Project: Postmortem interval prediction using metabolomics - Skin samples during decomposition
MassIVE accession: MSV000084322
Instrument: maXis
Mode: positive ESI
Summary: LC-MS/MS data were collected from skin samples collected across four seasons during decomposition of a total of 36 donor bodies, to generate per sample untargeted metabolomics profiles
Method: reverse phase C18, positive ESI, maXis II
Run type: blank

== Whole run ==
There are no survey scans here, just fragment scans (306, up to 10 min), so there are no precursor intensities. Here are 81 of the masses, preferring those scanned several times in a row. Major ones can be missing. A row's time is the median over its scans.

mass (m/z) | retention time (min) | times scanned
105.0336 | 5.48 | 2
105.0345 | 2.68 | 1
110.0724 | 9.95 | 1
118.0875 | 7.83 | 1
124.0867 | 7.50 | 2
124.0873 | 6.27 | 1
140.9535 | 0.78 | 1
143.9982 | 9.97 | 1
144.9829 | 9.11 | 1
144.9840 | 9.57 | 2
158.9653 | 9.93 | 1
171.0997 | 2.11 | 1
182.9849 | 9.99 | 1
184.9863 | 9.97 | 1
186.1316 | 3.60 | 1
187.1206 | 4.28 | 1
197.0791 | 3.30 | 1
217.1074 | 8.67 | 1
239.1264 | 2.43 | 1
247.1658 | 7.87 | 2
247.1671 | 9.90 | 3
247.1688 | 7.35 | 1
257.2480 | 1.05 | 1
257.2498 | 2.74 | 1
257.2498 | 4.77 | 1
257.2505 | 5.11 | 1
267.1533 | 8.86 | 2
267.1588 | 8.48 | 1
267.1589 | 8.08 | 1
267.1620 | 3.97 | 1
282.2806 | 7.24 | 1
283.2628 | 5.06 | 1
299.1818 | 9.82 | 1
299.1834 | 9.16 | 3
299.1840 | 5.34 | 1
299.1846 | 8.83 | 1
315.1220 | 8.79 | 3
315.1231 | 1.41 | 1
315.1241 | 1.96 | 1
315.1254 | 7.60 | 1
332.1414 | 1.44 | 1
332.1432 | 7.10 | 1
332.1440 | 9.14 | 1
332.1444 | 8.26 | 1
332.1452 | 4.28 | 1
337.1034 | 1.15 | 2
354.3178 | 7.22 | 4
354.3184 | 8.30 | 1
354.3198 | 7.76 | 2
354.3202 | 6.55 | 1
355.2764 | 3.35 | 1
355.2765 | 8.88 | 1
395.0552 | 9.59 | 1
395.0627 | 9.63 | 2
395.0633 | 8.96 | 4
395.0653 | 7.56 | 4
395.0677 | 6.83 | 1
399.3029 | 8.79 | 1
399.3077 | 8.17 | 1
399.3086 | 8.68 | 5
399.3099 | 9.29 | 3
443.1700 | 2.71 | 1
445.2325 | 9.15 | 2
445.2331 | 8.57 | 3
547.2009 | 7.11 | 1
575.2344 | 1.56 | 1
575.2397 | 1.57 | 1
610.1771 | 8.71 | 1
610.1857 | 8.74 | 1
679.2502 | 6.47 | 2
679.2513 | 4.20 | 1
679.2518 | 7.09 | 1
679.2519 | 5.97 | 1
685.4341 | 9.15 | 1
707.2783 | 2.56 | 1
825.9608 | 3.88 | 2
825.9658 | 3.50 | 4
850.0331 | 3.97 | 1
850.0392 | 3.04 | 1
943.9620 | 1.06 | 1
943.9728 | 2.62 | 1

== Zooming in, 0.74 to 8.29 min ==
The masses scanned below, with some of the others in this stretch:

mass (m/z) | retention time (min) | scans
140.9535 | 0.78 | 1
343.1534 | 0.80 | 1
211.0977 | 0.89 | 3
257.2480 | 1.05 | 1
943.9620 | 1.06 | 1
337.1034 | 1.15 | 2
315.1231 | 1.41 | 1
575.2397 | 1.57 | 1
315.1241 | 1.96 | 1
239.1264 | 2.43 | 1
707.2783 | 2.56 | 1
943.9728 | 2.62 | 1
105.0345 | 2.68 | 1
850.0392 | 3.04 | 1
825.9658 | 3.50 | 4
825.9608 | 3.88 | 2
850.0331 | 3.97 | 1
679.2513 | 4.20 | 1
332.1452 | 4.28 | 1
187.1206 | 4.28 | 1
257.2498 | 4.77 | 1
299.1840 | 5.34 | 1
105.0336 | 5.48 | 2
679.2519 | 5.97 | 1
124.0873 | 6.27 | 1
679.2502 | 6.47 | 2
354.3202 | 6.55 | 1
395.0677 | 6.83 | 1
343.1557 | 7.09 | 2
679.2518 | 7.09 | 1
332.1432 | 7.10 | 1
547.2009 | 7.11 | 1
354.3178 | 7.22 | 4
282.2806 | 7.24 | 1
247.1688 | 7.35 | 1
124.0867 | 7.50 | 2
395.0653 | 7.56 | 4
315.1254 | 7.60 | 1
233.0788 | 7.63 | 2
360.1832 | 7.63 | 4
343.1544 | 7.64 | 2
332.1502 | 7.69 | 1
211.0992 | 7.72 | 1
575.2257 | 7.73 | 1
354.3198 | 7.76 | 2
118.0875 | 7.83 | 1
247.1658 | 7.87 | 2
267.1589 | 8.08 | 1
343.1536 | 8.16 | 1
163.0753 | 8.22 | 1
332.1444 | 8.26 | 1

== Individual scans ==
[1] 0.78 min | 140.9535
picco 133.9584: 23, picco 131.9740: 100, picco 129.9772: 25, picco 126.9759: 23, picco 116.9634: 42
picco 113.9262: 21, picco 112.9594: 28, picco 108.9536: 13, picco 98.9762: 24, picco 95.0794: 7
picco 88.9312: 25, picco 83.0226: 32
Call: Precursor loses CO to 112.9594.

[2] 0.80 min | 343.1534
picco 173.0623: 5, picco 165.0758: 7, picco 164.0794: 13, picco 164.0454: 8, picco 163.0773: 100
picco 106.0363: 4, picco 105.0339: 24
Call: [M+H]+ of C20H22O5, probably Di(propylene glycol) dibenzoate, CC(COCC(C)OC(=O)c1ccccc1)OC(=O)c1ccccc1. A better scan would help confirm this. Estimated probability 0.75.
Fragment ions: 105.0339 C7H5O+ benzoyl; 163.0773 C10H11O2+; 165.0758 C6H13O5+
Structure candidates for C20H22O5 [M+H]+, most likely first: 75% Di(propylene glycol) dibenzoate, CC(COCC(C)OC(=O)c1ccccc1)OC(=O)c1ccccc1; 6% 3-(3-benzoyloxypropoxy)propyl benzoate, O=C(OCCCOCCCOC(=O)c1ccccc1)c1ccccc1; 5% 2-(2-benzoyloxypropoxy)propyl benzoate, CC(COC(=O)c1ccccc1)OCC(C)OC(=O)c1ccccc1; 14% other

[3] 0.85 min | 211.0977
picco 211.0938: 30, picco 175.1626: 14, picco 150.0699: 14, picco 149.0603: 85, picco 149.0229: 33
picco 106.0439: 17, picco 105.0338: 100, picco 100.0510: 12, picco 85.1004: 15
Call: [M+H]+ of C11H14O4, probably 2-(2-Hydroxyethoxy)ethyl benzoate, O=C(OCCOCCO)c1ccccc1. Estimated probability 0.71.
Fragment ions: 105.0338 C7H5O+ benzoyl; 149.0229 C8H5O3+; 149.0603 C9H9O2+
Structure candidates for C11H14O4 [M+H]+, most likely first: 71% 2-(2-Hydroxyethoxy)ethyl benzoate, O=C(OCCOCCO)c1ccccc1; 29% other

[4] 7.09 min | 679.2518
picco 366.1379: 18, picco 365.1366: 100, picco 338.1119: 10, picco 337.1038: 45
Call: Formula candidates: C40H39O10+, score 0.14.

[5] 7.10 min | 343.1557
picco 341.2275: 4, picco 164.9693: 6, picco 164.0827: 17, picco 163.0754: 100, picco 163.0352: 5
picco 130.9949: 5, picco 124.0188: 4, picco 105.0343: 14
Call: [M+H]+ of C20H22O5; best candidate, uncertain: Di(propylene glycol) dibenzoate, CC(COCC(C)OC(=O)c1ccccc1)OC(=O)c1ccccc1. Estimated probability 0.55. Class: Benzene and substituted derivatives. A better scan would help confirm this.
Fragment ions: 105.0343 C7H5O+; 163.0754 C10H11O2+
Structure candidates for C20H22O5 [M+H]+, most likely first: 55% Di(propylene glycol) dibenzoate, CC(COCC(C)OC(=O)c1ccccc1)OC(=O)c1ccccc1; 9% 2-(2-benzoyloxypropoxy)propyl benzoate, CC(COC(=O)c1ccccc1)OCC(C)OC(=O)c1ccccc1; 8% 3-(3-benzoyloxypropoxy)propyl benzoate, O=C(OCCCOCCCOC(=O)c1ccccc1)c1ccccc1; 7% 2-(1-benzoyloxypropan-2-yloxy)propyl benzoate, CC(COC(=O)c1ccccc1)OC(C)COC(=O)c1ccccc1; 21% other

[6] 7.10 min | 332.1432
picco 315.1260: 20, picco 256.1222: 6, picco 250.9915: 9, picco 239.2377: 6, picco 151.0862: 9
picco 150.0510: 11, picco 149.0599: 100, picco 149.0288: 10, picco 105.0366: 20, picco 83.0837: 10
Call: Formula candidates: C17H22N3O2S+, score 0.17.

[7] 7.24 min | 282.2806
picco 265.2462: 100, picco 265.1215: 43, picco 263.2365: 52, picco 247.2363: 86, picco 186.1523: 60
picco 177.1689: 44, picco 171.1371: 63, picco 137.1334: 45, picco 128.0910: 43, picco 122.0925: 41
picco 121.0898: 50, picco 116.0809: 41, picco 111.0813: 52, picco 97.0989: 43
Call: Low-mass fragments fit 137.1334 C10H17+.

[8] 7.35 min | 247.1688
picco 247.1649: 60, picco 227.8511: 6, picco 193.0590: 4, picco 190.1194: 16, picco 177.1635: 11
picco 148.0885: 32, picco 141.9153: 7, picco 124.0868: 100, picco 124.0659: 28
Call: The ion at 124.0868 would be the monomer if this is a proton-bound dimer. Formula candidates: C16H23O2+, score 0.55.

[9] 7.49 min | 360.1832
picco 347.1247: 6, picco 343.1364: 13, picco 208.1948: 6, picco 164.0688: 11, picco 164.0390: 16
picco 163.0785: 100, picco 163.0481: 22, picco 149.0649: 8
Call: Ion formula C20H26NO5+; adduct and structure open. A better scan would help confirm this. Some main peaks are unassigned, so the spectrum may be mixed.

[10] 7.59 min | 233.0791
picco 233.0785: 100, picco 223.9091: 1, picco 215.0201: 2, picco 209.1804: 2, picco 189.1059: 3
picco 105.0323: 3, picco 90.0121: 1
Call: Ion formula C11H14NaO4+; adduct and structure open. This ion alone may not settle the call.

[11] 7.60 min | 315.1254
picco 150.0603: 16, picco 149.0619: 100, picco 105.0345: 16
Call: Best ion formula, uncertain: C18H19O5+. A better scan would help confirm this. Some main peaks are unassigned, so the spectrum may be mixed.

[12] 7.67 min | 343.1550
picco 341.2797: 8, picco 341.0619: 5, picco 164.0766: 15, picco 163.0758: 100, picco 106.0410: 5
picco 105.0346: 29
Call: [M+H]+ of C20H22O5; best candidate, uncertain: Di(propylene glycol) dibenzoate, CC(COCC(C)OC(=O)c1ccccc1)OC(=O)c1ccccc1. A better scan would help confirm this. Estimated probability 0.56.
Fragment ions: 105.0346 C7H5O+; 163.0758 C10H11O2+
Structure candidates for C20H22O5 [M+H]+, most likely first: 56% Di(propylene glycol) dibenzoate, CC(COCC(C)OC(=O)c1ccccc1)OC(=O)c1ccccc1; 10% 2-(2-benzoyloxypropoxy)propyl benzoate, CC(COC(=O)c1ccccc1)OCC(C)OC(=O)c1ccccc1; 9% 3-(3-benzoyloxypropoxy)propyl benzoate, O=C(OCCCOCCCOC(=O)c1ccccc1)c1ccccc1; 8% 2-(1-benzoyloxypropan-2-yloxy)propyl benzoate, CC(COC(=O)c1ccccc1)OC(C)COC(=O)c1ccccc1; 17% other

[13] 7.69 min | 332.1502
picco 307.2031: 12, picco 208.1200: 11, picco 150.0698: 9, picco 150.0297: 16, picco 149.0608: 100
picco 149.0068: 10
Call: Best ion formula, uncertain: C18H22NO5+. A better scan would help confirm this. Estimated probability 0.89.
Fragment ions: 149.0608 C9H9O2+

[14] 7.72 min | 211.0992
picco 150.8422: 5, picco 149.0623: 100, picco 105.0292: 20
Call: Ion C8H19O4S+, likely [M+H]+ of C8H18O4S; structure open. Estimated probability 0.72.
Fragment ions: 149.0623 C6H13O2S+
Structure candidates for C8H18O4S [M+H]+, most likely first: 8% 2-[2-[2-(2-hydroxyethoxy)ethylsulfanyl]ethoxy]ethanol, OCCOCCSCCOCCO; 4% COCOCCSCCOCOC; 88% other

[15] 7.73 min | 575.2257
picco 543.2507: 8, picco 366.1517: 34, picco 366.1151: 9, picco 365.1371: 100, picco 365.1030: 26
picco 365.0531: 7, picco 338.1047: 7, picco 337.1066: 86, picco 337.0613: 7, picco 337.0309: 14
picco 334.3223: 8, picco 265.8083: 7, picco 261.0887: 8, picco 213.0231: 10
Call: Ion C31H36NaO9+, likely [M+Na]+ of C31H36O9; structure open. A better scan would help confirm this. Estimated probability 0.73.
Fragment ions: 213.0231 C5H9O9+

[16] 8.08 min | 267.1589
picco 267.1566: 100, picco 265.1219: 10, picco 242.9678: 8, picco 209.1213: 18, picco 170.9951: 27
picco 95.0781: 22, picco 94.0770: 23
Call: Best ion formula, uncertain: C15H23O4+. A better scan would help confirm this.

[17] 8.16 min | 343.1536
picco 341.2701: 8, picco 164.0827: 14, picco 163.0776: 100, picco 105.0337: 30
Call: Ion formula C20H23O5+; adduct and structure open. A better scan would help confirm this. Some main peaks are unassigned, so the spectrum may be mixed.

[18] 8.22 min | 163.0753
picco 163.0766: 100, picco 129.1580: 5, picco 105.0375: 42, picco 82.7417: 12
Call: Ion formula C10H11O2+; adduct and structure open. A better scan would help confirm this.

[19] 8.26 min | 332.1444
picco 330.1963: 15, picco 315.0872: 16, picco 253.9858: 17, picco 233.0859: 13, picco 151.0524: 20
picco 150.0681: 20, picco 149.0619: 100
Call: Best ion formula, uncertain: C18H22NO5+. A better scan would help confirm this. Some main peaks are unassigned, so the spectrum may be mixed.

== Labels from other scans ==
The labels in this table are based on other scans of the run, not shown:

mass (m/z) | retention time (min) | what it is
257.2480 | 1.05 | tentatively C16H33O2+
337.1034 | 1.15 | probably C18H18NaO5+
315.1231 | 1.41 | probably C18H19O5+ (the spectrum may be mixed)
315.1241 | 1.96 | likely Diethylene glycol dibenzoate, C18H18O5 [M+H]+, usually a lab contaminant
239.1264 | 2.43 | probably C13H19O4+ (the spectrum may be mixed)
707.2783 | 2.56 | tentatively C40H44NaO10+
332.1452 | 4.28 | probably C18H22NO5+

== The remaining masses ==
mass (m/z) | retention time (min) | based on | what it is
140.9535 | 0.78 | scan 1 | unassigned
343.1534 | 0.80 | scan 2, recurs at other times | likely Di(propylene glycol) dibenzoate, C20H22O5 [M+H]+, usually a lab contaminant (perhaps background, or a peak's tail)
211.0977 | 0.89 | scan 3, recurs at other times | likely 2-(2-Hydroxyethoxy)ethyl benzoate, C11H14O4 [M+H]+, usually a lab contaminant (perhaps background, or a peak's tail)
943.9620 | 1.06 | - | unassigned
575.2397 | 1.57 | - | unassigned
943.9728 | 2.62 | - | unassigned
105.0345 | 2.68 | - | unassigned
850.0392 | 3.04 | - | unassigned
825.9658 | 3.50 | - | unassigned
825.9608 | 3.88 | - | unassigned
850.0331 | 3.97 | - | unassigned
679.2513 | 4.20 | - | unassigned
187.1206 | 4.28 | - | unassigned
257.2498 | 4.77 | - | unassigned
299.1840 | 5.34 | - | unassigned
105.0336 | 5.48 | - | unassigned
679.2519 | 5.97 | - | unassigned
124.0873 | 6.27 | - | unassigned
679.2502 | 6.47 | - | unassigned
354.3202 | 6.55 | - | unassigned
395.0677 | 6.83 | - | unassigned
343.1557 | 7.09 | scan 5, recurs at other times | tentatively Di(propylene glycol) dibenzoate, C20H22O5 [M+H]+, usually a lab contaminant (perhaps background, or a peak's tail)
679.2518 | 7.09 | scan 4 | unassigned
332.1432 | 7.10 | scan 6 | unassigned
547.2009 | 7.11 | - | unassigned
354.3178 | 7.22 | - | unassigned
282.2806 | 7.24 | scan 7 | unassigned
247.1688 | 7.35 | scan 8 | unassigned
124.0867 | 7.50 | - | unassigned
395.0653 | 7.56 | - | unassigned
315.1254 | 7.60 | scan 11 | tentatively C18H19O5+ (the spectrum may be mixed)
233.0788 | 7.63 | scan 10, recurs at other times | probably C11H14NaO4+ (perhaps background, or a peak's tail)
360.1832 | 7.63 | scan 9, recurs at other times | probably C20H26NO5+ (the spectrum may be mixed) (perhaps background, or a peak's tail)
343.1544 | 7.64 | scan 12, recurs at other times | tentatively Di(propylene glycol) dibenzoate, C20H22O5 [M+H]+, usually a lab contaminant (perhaps background, or a peak's tail)
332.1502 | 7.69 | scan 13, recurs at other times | tentatively C18H22NO5+ (perhaps background, or a peak's tail)
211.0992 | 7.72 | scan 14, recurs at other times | probably C8H18O4S [M+H]+ (perhaps background, or a peak's tail)
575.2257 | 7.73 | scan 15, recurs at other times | probably C31H36O9 [M+Na]+ (perhaps background, or a peak's tail)
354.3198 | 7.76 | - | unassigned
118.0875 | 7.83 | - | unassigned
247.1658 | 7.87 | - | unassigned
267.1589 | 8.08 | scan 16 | tentatively C15H23O4+
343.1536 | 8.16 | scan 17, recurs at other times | probably C20H23O5+ (the spectrum may be mixed) (perhaps background, or a peak's tail)
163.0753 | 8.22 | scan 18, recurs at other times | probably C10H11O2+ (perhaps background, or a peak's tail)
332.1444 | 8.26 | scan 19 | tentatively C18H22NO5+ (the spectrum may be mixed)